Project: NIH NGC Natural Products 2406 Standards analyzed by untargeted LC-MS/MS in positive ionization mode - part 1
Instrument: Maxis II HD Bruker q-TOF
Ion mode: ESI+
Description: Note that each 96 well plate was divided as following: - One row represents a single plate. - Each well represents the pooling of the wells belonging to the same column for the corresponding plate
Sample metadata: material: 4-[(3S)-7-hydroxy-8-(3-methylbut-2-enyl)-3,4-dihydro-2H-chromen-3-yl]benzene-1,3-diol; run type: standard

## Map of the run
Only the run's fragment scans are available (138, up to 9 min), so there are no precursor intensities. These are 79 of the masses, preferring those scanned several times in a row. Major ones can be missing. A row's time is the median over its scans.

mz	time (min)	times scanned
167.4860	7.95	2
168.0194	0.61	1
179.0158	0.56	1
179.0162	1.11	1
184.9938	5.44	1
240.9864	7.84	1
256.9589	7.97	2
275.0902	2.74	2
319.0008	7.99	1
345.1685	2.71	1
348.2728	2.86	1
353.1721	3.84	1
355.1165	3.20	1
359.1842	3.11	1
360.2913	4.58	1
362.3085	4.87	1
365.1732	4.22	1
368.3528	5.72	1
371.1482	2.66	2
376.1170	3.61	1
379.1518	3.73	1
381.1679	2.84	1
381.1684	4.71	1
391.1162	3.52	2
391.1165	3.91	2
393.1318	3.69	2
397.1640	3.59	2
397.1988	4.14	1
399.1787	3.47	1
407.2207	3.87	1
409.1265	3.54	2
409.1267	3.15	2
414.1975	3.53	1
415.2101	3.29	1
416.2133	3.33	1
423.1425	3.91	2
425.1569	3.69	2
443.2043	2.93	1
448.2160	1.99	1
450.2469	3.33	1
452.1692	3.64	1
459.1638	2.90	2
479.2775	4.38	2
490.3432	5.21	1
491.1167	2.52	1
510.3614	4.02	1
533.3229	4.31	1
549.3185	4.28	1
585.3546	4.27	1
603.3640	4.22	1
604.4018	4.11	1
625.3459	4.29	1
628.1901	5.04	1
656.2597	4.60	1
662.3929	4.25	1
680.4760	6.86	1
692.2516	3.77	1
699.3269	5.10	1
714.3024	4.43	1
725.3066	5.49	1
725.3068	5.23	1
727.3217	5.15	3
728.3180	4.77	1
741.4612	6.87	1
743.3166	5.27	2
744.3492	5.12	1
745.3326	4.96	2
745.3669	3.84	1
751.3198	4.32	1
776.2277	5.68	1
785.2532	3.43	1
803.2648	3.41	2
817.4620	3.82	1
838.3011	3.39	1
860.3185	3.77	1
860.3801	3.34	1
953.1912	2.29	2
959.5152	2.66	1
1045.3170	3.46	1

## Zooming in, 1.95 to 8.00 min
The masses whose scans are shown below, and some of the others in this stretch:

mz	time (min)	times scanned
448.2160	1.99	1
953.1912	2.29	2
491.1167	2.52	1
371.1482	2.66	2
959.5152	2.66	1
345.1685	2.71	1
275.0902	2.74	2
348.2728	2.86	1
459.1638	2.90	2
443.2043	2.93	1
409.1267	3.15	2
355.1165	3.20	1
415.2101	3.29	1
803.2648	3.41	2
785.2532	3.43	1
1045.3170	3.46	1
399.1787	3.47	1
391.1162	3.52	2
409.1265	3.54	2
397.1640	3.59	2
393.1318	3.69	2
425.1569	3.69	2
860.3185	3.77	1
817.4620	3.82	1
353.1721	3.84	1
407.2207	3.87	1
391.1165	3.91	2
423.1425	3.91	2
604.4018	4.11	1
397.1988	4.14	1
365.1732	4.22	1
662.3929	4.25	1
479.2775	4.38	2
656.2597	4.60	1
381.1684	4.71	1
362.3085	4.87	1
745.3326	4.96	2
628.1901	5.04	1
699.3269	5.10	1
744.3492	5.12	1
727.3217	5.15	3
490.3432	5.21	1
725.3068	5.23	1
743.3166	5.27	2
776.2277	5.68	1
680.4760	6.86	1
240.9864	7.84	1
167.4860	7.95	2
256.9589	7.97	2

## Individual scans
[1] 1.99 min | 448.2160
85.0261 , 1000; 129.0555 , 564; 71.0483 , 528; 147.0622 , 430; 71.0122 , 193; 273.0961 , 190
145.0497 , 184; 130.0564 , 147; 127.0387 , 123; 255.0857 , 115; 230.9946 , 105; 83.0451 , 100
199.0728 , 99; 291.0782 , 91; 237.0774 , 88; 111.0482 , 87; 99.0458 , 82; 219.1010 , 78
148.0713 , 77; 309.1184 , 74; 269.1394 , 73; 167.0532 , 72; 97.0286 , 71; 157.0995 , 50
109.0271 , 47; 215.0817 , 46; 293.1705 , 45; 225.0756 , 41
The ion is C20H34NO10+. Confidence 1.00.
Peak formulas, by exact mass: 71.0122: C3H3O2+; 71.0483: C4H7O+; 97.0286: C5H5O2+; 99.0458: C5H7O2+; 109.0271: C6H5O2+; 127.0387: C6H7O3+; 129.0555: C6H9O3+; 145.0497: C6H9O4+; 157.0995: C12H13+; 167.0532: C5H11O6+; 219.1010: C13H15O3+; 225.0756: C11H13O5+; 237.0774: C12H13O5+; 255.0857: C12H15O6+; 269.1394: C14H21O5+; 273.0961: C12H17O7+; 309.1184: C12H21O9+

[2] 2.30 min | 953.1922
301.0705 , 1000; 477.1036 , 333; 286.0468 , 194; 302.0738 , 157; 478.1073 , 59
Tentative composition C44H41O24+. Confidence 0.64.
Peak formulas, by exact mass: 301.0705: C16H13O6+
Candidates for C22H20O12 [2M+H]+, with the chance of each: Chrysoeriol glucuronide, COc1cc(-c2cc(=O)c3c(O)cc(OC4OC(C(=O)O)C(O)C(O)C4O)cc3o2)ccc1O 0.10; Diosmetin 7-glucuronide, COc1ccc(-c2cc(=O)c3c(O)cc(OC4OC(C(=O)O)C(O)C(O)C4O)cc3o2)cc1O 0.06; 6-O-Methylscutellarin, COc1c(OC2OC(C(=O)O)C(O)C(O)C2O)cc2oc(-c3ccc(O)cc3)cc(=O)c2c1O 0.05; other 0.79

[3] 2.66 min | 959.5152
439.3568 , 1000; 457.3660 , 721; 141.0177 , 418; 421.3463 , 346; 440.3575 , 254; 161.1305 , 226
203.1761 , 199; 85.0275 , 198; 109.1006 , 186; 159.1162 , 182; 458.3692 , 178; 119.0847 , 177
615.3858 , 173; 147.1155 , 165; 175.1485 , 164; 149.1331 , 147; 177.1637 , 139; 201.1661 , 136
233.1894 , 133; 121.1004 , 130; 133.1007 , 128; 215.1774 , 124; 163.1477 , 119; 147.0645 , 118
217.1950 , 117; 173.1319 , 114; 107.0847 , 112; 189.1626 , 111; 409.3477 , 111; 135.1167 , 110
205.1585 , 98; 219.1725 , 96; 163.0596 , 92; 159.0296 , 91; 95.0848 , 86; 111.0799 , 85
C48H79O19+; most likely C48H78O19 as [M+H]+. No structure assigned. Confidence 0.96.
Peak formulas, by exact mass: 85.0275: C4H5O2+; 95.0848: C7H11+; 107.0847: C8H11+; 109.1006: C8H13+; 111.0799: C7H11O+; 119.0847: C9H11+; 121.1004: C9H13+; 133.1007: C10H13+; 135.1167: C10H15+; 141.0177: C6H5O4+; 147.0645: C6H11O4+; 147.1155: C11H15+; 149.1331: C11H17+; 159.0296: C6H7O5+; 159.1162: C12H15+; 163.0596: C6H11O5+; 163.1477: C12H19+; 173.1319: C13H17+; 175.1485: C13H19+; 177.1637: C13H21+; 189.1626: C14H21+; 201.1661: C15H21+; 205.1585: C14H21O+; 215.1774: C16H23+; 217.1950: C16H25+; 219.1725: C15H23O+; 233.1894: C16H25O+; 409.3477: C29H45O+; 421.3463: C30H45O+; 439.3568: C30H47O2+; 457.3660: C30H49O3+; 615.3858: C36H55O8+
Candidates for C48H78O19 [M+H]+, with the chance of each: CC1OC(OC2C(OC3C(OC4CCC5(C)C(CCC6(C)C5CC=C5C7CC(C)(CO)CC(O)C7(C)CCC56C)C4(C)CO)OC(C(=O)O)C(O)C3O)OC(CO)C(O)C2O)C(O)C(O)C1O 0.20; soyasaponin A3, CC1OC(OC2C(OC3C(OC4CCC5(C)C(CCC6(C)C5CC=C5C7CC(C)(C)C(O)C(O)C7(C)CCC56C)C4(C)CO)OC(C(=O)O)C(O)C3O)OC(CO)C(O)C2O)C(O)C(O)C1O 0.10; other 0.70

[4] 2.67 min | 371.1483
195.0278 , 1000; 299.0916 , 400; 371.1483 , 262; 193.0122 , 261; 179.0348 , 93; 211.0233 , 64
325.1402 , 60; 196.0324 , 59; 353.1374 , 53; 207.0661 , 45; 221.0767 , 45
C21H23O6+; most likely C21H22O6 as [M+H]+. No structure assigned. Confidence 0.77.
Peak formulas, by exact mass: 179.0348: C9H7O4+; 193.0122: C9H5O5+; 195.0278: C9H7O5+; 207.0661: C11H11O4+; 211.0233: C9H7O6+; 299.0916: C17H15O5+ loss of C4H8O; 325.1402: C20H21O4+ loss of CH2O2; 353.1374: C21H21O5+ loss of H2O; 371.1483: C21H23O6+ (precursor)

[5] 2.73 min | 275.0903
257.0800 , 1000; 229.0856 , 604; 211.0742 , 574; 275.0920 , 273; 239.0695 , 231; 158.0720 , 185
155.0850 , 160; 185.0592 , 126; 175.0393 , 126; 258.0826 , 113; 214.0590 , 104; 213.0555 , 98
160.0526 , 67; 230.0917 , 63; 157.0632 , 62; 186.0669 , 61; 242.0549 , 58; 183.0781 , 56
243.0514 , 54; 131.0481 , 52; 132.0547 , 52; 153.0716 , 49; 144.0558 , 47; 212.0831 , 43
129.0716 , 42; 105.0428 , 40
C15H15O5+; most likely C15H14O5 as [M+H]+. No structure assigned. Confidence 0.75.
Peak formulas, by exact mass: 129.0716: C10H9+; 131.0481: C9H7O+; 153.0716: C12H9+; 155.0850: C12H11+; 157.0632: C11H9O+; 175.0393: C10H7O3+; 185.0592: C12H9O2+ loss of C3H6O3; 211.0742: C14H11O2+ loss of CH2O2 + H2O; 213.0555: C13H9O3+ loss of C2H6O2; 229.0856: C14H13O3+ loss of CH2O2; 239.0695: C15H11O3+ loss of 2 H2O; 257.0800: C15H13O4+ loss of H2O; 275.0920: C15H15O5+ (precursor)

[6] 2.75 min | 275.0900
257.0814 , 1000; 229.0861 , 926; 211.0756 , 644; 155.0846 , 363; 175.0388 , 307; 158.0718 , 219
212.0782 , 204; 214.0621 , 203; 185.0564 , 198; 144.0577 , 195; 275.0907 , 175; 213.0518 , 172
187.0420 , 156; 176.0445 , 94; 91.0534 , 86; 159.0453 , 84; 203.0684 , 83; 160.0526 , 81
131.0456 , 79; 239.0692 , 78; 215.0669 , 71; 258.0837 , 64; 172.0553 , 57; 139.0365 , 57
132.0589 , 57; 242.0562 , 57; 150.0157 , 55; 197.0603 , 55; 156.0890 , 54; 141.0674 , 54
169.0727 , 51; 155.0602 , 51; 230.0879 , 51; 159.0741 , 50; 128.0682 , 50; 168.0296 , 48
C15H15O5+; most likely C15H14O5 as [M+H]+. No structure assigned. Confidence 0.73.
Peak formulas, by exact mass: 91.0534: C7H7+; 155.0846: C12H11+; 159.0453: C10H7O2+; 175.0388: C10H7O3+; 197.0603: C13H9O2+ loss of C2H6O3; 203.0684: C12H11O3+ loss of C3H4O2; 211.0756: C14H11O2+ loss of CH2O2 + H2O; 229.0861: C14H13O3+ loss of CH2O2; 239.0692: C15H11O3+ loss of 2 H2O; 257.0814: C15H13O4+ loss of H2O; 275.0907: C15H15O5+ (precursor)

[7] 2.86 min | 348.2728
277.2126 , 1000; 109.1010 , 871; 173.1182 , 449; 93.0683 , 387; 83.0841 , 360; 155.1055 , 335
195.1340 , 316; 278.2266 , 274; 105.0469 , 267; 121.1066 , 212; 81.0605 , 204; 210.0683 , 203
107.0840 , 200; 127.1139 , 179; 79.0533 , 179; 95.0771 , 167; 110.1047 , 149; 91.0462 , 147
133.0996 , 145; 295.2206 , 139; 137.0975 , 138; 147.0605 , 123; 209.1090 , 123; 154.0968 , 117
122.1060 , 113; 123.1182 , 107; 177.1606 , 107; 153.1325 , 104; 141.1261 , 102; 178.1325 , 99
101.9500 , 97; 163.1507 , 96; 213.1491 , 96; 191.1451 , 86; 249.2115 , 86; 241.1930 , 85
Tentative composition C18H38NO5+. Some main peaks are unassigned, so the spectrum may be mixed.

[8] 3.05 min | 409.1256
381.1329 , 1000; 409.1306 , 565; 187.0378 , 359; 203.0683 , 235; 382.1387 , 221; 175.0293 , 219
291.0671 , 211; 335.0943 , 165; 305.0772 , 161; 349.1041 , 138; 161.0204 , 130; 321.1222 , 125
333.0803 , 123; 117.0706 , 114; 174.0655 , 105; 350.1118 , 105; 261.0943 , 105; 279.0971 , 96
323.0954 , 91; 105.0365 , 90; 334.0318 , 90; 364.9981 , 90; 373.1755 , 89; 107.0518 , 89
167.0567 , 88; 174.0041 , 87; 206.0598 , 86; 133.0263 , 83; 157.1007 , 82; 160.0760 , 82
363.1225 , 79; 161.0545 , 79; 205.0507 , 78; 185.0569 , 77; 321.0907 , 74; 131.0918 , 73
Tentative composition C23H21O7+. Confidence 0.65. Class: Isoflavonoids.
Peak formulas, by exact mass: 117.0706: C9H9+; 157.1007: C12H13+; 167.0567: C5H11O6+; 187.0378: C11H7O3+; 203.0683: C12H11O3+; 205.0507: C11H9O4+; 291.0671: C18H11O4+; 335.0943: C20H15O5+ loss of C3H6O2; 349.1041: C21H17O5+ loss of C2H4O2; 363.1225: C22H19O5+ loss of CH2O2; 381.1329: C22H21O6+ loss of CO; 409.1306: C23H21O7+ (precursor)
Candidates for C23H22O8 [M+H-H2O]+, with the chance of each: C=C(C)C1Cc2c(ccc3c2OC2C(O)Oc4cc(OC)c(OC)cc4C2(O)C3=O)O1 0.09; 11-Hydroxytephrosin, COc1cc2c(cc1OC)C1(O)C(=O)c3c(O)cc4c(c3OC1CO2)C=CC(C)(C)O4 0.08; other 0.83

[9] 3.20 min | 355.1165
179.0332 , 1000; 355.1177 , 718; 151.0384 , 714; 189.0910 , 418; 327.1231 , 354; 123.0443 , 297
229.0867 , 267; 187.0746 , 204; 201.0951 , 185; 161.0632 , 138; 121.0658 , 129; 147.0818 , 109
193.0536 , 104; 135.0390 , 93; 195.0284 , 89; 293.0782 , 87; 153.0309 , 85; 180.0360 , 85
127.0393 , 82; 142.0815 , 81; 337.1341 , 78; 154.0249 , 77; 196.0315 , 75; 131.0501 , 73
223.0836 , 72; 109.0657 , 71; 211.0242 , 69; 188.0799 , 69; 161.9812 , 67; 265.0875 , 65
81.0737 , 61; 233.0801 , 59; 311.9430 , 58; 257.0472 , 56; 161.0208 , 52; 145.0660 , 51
[M+H]+ of C20H18O6; a weak lead is CC1(C)C=Cc2c(ccc(C3COc4cc(O)cc(O)c4C3=O)c2O)O1 or something close to it. Confidence 0.51.
Peak formulas, by exact mass: 109.0657: C7H9O+; 121.0658: C8H9O+; 123.0443: C7H7O2+; 127.0393: C6H7O3+; 131.0501: C9H7O+; 145.0660: C10H9O+; 147.0818: C10H11O+; 151.0384: C8H7O3+; 179.0332: C9H7O4+; 187.0746: C12H11O2+; 189.0910: C12H13O2+; 195.0284: C9H7O5+; 211.0242: C9H7O6+; 229.0867: C14H13O3+; 233.0801: C13H13O4+; 257.0472: C14H9O5+ loss of C6H10O; 265.0875: C17H13O3+ loss of C3H6O3; 293.0782: C18H13O4+ loss of C2H6O2; 327.1231: C19H19O5+ loss of CO; 355.1177: C20H19O6+ (precursor)
Candidates for C20H18O6 [M+H]+, with the chance of each: CC1(C)C=Cc2c(ccc(C3COc4cc(O)cc(O)c4C3=O)c2O)O1 0.25; CC1(C)C=Cc2c(O)ccc(C3COc4cc(O)cc(O)c4C3=O)c2O1 0.17; CC1(C)C=Cc2cc(C3COc4cc(O)cc(O)c4C3=O)cc(O)c2O1 0.14; Sanggenone H, CC1(C)C=Cc2c(O)ccc(C3CC(=O)c4c(O)cc(O)cc4O3)c2O1 0.05; other 0.39

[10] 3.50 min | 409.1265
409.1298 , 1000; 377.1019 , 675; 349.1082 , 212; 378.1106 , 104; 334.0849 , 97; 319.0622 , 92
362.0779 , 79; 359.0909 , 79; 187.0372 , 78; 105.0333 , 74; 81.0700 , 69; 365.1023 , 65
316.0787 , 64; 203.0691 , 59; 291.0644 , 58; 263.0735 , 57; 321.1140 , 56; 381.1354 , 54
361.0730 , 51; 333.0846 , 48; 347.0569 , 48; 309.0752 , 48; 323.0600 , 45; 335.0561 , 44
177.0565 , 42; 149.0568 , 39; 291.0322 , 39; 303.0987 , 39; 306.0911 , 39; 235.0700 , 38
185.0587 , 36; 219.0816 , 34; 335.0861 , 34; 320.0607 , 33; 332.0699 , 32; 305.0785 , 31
Tentative composition C23H21O7+. This ion alone may not settle the call. Confidence 0.63.
Peak formulas, by exact mass: 81.0700: C6H9+; 105.0333: C7H5O+; 177.0565: C10H9O3+; 185.0587: C12H9O2+; 187.0372: C11H7O3+; 203.0691: C12H11O3+; 219.0816: C16H11O+; 291.0644: C18H11O4+; 303.0987: C20H15O3+; 305.0785: C19H13O4+; 309.0752: C18H13O5+; 319.0622: C19H11O5+ loss of C4H10O2; 321.1140: C20H17O4+ loss of C3H4O3; 335.0561: C19H11O6+ loss of C4H10O; 347.0569: C20H11O6+; 349.1082: C21H17O5+ loss of C2H4O2; 359.0909: C22H15O5+; 361.0730: C21H13O6+; 365.1023: C21H17O6+ loss of C2H4O; 377.1019: C22H17O6+ loss of CH4O; 381.1354: C22H21O6+ loss of CO; 409.1298: C23H21O7+ (precursor)

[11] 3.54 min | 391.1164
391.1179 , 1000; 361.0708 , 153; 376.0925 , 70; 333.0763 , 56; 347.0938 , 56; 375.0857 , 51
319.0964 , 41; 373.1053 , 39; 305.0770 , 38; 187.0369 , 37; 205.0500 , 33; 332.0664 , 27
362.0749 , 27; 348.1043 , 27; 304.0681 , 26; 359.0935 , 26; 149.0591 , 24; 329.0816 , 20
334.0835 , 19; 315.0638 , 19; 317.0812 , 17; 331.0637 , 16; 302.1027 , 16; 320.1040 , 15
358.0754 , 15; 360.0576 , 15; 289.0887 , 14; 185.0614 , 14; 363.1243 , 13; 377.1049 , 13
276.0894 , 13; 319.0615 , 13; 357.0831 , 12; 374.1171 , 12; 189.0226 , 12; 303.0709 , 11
Tentatively COc1cc2c(cc1OC)-c1c(oc3c4c(ccc3c1=O)OC(C)(C)C=C4)C2=O (C23H18O6, [M+H]+). Confidence 0.64. Class: Isoflavonoids.
Peak formulas, by exact mass: 149.0591: C9H9O2+; 185.0614: C12H9O2+; 187.0369: C11H7O3+; 205.0500: C11H9O4+; 289.0887: C19H13O3+; 315.0638: C20H11O4+ loss of C3H8O2; 317.0812: C20H13O4+ loss of C3H6O2; 319.0615: C19H11O5+ loss of C4H8O; 319.0964: C20H15O4+ loss of C3H4O2; 329.0816: C21H13O4+ loss of C2H6O2; 331.0637: C20H11O5+ loss of C3H8O; 333.0763: C20H13O5+ loss of C3H6O; 347.0938: C21H15O5+ loss of C2H4O; 359.0935: C22H15O5+ loss of CH4O; 361.0708: C21H13O6+ loss of C2H6; 363.1243: C22H19O5+ loss of CO; 373.1053: C23H17O5+ loss of H2O; 375.0857: C22H15O6+ loss of CH4; 377.1049: C22H17O6+ loss of CH2; 391.1179: C23H19O6+ (precursor)
Candidates, with the chance of each: COc1cc2c(cc1OC)-c1c(oc3c4c(ccc3c1=O)OC(C)(C)C=C4)C2=O as [M+H]+ 0.64; C=C(C)C1Cc2c(ccc3c2OC2C(O)Oc4cc(OC)c(OC)cc4C2(O)C3=O)O1 as [M+H-2H2O]+ 0.10; other 0.26

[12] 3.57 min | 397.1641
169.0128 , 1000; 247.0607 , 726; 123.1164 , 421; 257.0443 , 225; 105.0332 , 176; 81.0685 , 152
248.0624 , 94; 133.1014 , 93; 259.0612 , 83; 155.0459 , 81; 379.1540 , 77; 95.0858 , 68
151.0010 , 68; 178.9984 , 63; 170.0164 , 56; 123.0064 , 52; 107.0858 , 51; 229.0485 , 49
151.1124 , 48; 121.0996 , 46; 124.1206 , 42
Tentative composition C21H26NaO6+. Confidence 0.77.
Peak formulas, by exact mass: 95.0858: C7H11+; 105.0332: C7H5O+; 107.0858: C8H11+; 123.1164: C9H15+; 133.1014: C10H13+; 151.1124: C10H15O+; 155.0459: C9H8NaO+; 259.0612: C14H11O5+; 379.1540: C21H24NaO5+ loss of H2O

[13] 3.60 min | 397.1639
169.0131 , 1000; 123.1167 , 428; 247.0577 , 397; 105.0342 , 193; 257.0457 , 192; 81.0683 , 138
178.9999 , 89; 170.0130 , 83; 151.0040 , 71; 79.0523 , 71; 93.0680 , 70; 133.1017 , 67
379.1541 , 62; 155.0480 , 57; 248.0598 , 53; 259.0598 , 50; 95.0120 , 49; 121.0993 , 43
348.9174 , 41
Tentative composition C21H26NaO6+. Confidence 0.77.
Peak formulas, by exact mass: 105.0342: C7H5O+; 123.1167: C9H15+; 133.1017: C10H13+; 169.0131: C7H5O5+; 257.0457: C14H9O5+; 379.1541: C21H24NaO5+ loss of H2O

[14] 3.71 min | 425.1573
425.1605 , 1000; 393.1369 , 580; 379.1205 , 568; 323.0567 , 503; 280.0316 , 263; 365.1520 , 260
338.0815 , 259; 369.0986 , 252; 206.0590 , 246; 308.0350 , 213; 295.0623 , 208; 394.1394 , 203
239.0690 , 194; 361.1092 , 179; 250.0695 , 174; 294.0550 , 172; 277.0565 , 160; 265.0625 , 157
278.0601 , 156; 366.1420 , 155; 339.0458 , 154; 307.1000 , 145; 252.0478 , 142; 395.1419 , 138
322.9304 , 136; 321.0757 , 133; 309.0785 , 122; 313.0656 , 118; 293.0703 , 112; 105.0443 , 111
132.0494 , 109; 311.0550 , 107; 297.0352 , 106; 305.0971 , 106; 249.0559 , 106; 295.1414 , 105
Tentative composition C24H25O7+. This scan alone may not settle the call. Confidence 0.52.
Peak formulas, by exact mass: 239.0690: C15H11O3+; 249.0559: C16H9O3+; 295.0623: C17H11O5+; 305.0971: C23H13O+; 307.1000: C19H15O4+; 309.0785: C18H13O5+; 311.0550: C17H11O6+; 321.0757: C19H13O5+; 323.0567: C18H11O6+; 361.1092: C22H17O5+; 369.0986: C20H17O7+ loss of C4H8; 379.1205: C22H19O6+ loss of C2H6O; 393.1369: C23H21O6+ loss of CH4O; 425.1605: C24H25O7+ (precursor)

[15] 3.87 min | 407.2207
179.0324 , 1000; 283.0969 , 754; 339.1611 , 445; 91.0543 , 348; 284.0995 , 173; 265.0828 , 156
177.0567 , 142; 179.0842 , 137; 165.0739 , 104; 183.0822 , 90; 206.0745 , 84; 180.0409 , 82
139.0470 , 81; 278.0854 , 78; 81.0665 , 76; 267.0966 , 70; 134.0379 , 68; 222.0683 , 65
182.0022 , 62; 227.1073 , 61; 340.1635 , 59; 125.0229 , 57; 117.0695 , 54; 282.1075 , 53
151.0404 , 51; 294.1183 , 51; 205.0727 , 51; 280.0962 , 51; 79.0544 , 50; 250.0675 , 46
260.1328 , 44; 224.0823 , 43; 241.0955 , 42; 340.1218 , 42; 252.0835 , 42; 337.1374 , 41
Tentative composition C26H31O4+. Confidence 0.54.
Peak formulas, by exact mass: 79.0544: C6H7+; 91.0543: C7H7+; 117.0695: C9H9+; 125.0229: C6H5O3+; 151.0404: C8H7O3+; 177.0567: C10H9O3+; 179.0324: C9H7O4+; 179.0842: C14H11+; 183.0822: C13H11O+; 227.1073: C15H15O2+; 265.0828: C17H13O3+; 283.0969: C17H15O4+; 339.1611: C21H23O4+ loss of C5H8

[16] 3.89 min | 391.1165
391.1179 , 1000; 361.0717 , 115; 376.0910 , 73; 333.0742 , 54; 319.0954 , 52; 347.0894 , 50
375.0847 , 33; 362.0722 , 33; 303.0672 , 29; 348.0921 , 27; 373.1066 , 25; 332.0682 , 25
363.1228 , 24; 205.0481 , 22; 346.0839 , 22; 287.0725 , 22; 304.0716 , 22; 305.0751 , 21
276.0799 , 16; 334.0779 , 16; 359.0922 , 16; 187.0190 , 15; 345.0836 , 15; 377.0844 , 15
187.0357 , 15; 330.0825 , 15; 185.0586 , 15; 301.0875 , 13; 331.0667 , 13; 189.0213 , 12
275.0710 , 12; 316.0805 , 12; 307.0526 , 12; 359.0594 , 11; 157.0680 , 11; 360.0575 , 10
Tentatively COc1cc2c(cc1OC)-c1c(oc3c4c(ccc3c1=O)OC(C)(C)C=C4)C2=O (C23H18O6, [M+H]+). Confidence 0.63. Class: Isoflavonoids.
Peak formulas, by exact mass: 185.0586: C12H9O2+; 205.0481: C11H9O4+; 275.0710: C18H11O3+; 287.0725: C19H11O3+; 301.0875: C20H13O3+ loss of C3H6O3; 303.0672: C19H11O4+ loss of C4H8O2; 319.0954: C20H15O4+ loss of C3H4O2; 333.0742: C20H13O5+ loss of C3H6O; 347.0894: C21H15O5+ loss of C2H4O; 359.0922: C22H15O5+ loss of CH4O; 361.0717: C21H13O6+ loss of C2H6; 363.1228: C22H19O5+ loss of CO; 373.1066: C23H17O5+ loss of H2O; 375.0847: C22H15O6+ loss of CH4; 391.1179: C23H19O6+ (precursor)
Candidates, with the chance of each: COc1cc2c(cc1OC)-c1c(oc3c4c(ccc3c1=O)OC(C)(C)C=C4)C2=O as [M+H]+ 0.63; C=C(C)C1Cc2c(ccc3c2OC2C(O)Oc4cc(OC)c(OC)cc4C2(O)C3=O)O1 as [M+H-2H2O]+ 0.10; other 0.27

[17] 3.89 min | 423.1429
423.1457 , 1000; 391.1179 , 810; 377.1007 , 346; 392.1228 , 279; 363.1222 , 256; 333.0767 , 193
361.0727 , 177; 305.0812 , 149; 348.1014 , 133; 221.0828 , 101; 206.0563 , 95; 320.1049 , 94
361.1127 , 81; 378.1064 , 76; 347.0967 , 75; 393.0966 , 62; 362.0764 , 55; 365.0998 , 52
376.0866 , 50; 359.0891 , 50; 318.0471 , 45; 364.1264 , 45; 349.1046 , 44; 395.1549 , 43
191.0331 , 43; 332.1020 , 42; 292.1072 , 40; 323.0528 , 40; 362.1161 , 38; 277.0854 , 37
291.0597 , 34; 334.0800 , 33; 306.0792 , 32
Tentative composition C24H23O7+. Confidence 0.58.
Peak formulas, by exact mass: 191.0331: C10H7O4+; 221.0828: C12H13O4+; 277.0854: C18H13O3+; 305.0812: C19H13O4+; 323.0528: C18H11O6+; 333.0767: C20H13O5+ loss of C4H10O2; 359.0891: C22H15O5+; 361.0727: C21H13O6+; 363.1222: C22H19O5+ loss of C2H4O2; 365.0998: C21H17O6+ loss of C3H6O; 377.1007: C22H17O6+ loss of C2H6O; 391.1179: C23H19O6+ loss of CH4O; 393.0966: C22H17O7+ loss of C2H6; 423.1457: C24H23O7+ (precursor)
Candidates for C24H22O7 [M+H]+, with the chance of each: COc1cc2c(cc1OC)-c1c(oc3c4c(ccc3c1=O)OC(C)(C)C=C4)C(OC)O2 0.34; C=C(C)C1Cc2c(ccc3c(=O)c4c(oc23)C(OC)Oc2cc(OC)c(OC)cc2-4)O1 (in silico) 0.03; other 0.63

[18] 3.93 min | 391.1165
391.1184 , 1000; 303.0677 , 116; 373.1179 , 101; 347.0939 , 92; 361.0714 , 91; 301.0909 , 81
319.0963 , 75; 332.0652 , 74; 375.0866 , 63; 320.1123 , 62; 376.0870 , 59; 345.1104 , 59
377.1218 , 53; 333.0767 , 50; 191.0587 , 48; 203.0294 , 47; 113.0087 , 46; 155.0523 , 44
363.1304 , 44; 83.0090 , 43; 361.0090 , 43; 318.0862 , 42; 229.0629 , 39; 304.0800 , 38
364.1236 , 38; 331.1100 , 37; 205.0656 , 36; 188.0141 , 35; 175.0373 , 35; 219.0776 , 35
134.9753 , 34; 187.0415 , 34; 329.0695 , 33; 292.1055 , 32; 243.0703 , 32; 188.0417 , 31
The ion is C23H19O6+. This scan alone may not settle the call.

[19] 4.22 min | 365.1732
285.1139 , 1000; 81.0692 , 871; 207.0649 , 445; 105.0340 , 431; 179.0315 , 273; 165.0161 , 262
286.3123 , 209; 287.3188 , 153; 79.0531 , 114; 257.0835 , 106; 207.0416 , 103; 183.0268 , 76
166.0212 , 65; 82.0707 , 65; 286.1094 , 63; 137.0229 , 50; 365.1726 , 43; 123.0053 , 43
Tentatively Clusiacyclol A, CC12CCC3C1C(c1c(cc(O)c(C(=O)c4ccccc4)c1O)O2)C3(C)C (C23H24O4, [M+H]+). Confidence 0.60.
Peak formulas, by exact mass: 79.0531: C6H7+; 81.0692: C6H9+; 105.0340: C7H5O+; 137.0229: C7H5O3+; 207.0649: C11H11O4+; 257.0835: C15H13O4+; 285.1139: C17H17O4+ loss of C6H8; 365.1726: C23H25O4+ (precursor)
Candidates for C23H24O4 [M+H]+, with the chance of each: Clusiacyclol A, CC12CCC3C1C(c1c(cc(O)c(C(=O)c4ccccc4)c1O)O2)C3(C)C 0.60; Clusiacitran A, CC12CCC3C(C1)c1c(cc(O)c(C(=O)c4ccccc4)c1OC3(C)C)O2 0.12; CC12CCC3C(C1)c1c(cc(O)c(C(=O)c4ccccc4)c1O2)OC3(C)C 0.09; C=C(C)C1CCC2(C)CC1c1c(O)cc(O)c(C(=O)c3ccccc3)c1O2 0.04; CC12CCC3C1C(c1c(O)cc(O)c(C(=O)c4ccccc4)c1O2)C3(C)C 0.04; other 0.11

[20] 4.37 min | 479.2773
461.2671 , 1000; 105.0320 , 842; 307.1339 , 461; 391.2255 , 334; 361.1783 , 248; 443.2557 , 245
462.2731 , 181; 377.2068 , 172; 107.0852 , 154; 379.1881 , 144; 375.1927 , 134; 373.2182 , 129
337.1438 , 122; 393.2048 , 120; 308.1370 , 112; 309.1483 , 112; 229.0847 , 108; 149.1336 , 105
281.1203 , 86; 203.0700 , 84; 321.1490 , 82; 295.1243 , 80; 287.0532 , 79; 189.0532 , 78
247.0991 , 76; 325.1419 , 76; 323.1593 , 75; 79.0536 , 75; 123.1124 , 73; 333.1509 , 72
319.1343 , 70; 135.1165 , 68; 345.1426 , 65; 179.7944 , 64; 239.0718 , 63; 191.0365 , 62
Tentative composition C30H39O5+. Confidence 0.57.
Peak formulas, by exact mass: 79.0536: C6H7+; 105.0320: C7H5O+; 107.0852: C8H11+; 135.1165: C10H15+; 149.1336: C11H17+; 189.0532: C11H9O3+; 203.0700: C12H11O3+; 229.0847: C14H13O3+; 239.0718: C15H11O3+; 247.0991: C14H15O4+; 281.1203: C18H17O3+; 307.1339: C20H19O3+; 309.1483: C20H21O3+; 319.1343: C21H19O3+; 321.1490: C21H21O3+; 325.1419: C20H21O4+; 333.1509: C22H21O3+; 337.1438: C21H21O4+; 361.1783: C24H25O3+; 373.2182: C26H29O2+; 375.1927: C25H27O3+; 377.2068: C25H29O3+; 379.1881: C24H27O4+; 391.2255: C26H31O3+ loss of C4H8O2; 393.2048: C25H29O4+ loss of C5H10O; 443.2557: C30H35O3+ loss of 2 H2O; 461.2671: C30H37O4+ loss of H2O

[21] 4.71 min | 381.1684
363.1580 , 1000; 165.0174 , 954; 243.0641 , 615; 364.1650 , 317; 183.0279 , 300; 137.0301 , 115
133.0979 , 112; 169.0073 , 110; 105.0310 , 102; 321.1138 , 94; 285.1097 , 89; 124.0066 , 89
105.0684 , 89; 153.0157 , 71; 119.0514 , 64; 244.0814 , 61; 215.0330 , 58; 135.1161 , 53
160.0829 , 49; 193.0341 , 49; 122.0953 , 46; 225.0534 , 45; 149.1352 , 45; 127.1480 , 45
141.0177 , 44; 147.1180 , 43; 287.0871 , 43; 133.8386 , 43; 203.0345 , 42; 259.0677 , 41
Tentative composition C23H25O5+. Confidence 0.54.
Peak formulas, by exact mass: 105.0684: C8H9+; 135.1161: C10H15+; 141.0177: C6H5O4+; 147.1180: C11H15+; 165.0174: C8H5O4+; 183.0279: C8H7O5+; 203.0345: C11H7O4+; 215.0330: C12H7O4+; 225.0534: C14H9O3+; 243.0641: C14H11O4+; 285.1097: C17H17O4+ loss of C6H8O; 321.1138: C20H17O4+ loss of C3H8O; 363.1580: C23H23O4+ loss of H2O

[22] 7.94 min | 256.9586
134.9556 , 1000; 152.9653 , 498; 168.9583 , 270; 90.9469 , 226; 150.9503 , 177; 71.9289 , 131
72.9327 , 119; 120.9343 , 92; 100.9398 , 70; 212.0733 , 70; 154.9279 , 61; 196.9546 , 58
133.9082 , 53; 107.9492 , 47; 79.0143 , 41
Likely inorganic or metal-containing ion. Confidence 0.80.

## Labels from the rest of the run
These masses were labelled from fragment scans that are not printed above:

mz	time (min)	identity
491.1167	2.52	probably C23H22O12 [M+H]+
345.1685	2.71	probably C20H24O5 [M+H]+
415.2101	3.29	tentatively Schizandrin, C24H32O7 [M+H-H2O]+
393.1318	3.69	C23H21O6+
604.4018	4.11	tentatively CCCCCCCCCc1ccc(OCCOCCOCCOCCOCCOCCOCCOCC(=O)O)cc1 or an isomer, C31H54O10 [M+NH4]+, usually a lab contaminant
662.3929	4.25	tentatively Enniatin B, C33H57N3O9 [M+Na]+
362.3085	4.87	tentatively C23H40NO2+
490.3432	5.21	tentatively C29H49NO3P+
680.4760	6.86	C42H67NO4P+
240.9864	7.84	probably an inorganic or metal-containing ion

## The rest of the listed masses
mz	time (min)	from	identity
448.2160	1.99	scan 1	C20H34NO10+
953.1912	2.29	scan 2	tentatively C44H41O24+
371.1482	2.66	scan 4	probably C21H22O6 [M+H]+
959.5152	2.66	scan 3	probably C48H78O19 [M+H]+
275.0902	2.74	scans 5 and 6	probably C15H14O5 [M+H]+
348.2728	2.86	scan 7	tentatively C18H38NO5+ (the spectrum may be mixed)
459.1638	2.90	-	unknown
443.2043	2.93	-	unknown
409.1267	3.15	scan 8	tentatively C23H21O7+
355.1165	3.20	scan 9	tentatively CC1(C)C=Cc2c(ccc(C3COc4cc(O)cc(O)c4C3=O)c2O)O1 or an isomer, C20H18O6 [M+H]+
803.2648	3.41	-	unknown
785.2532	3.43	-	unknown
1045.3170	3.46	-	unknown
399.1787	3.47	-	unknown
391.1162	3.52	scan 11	tentatively COc1cc2c(cc1OC)-c1c(oc3c4c(ccc3c1=O)OC(C)(C)C=C4)C2=O, C23H18O6 [M+H]+
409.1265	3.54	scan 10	tentatively C23H21O7+
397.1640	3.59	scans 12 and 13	tentatively C21H26NaO6+
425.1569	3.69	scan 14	tentatively C24H25O7+
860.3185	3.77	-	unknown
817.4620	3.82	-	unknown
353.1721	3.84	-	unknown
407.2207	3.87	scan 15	tentatively C26H31O4+
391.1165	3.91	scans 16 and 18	tentatively COc1cc2c(cc1OC)-c1c(oc3c4c(ccc3c1=O)OC(C)(C)C=C4)C2=O, C23H18O6 [M+H]+
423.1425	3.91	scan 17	tentatively C24H23O7+
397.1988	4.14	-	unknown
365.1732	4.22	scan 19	tentatively Clusiacyclol A, C23H24O4 [M+H]+
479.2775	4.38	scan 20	tentatively C30H39O5+
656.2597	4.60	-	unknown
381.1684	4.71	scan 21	tentatively C23H25O5+
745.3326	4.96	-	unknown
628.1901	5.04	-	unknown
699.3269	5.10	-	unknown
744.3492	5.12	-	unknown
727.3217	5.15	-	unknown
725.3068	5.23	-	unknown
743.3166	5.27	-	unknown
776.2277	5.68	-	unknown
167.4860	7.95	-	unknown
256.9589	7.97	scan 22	probably an inorganic or metal-containing ion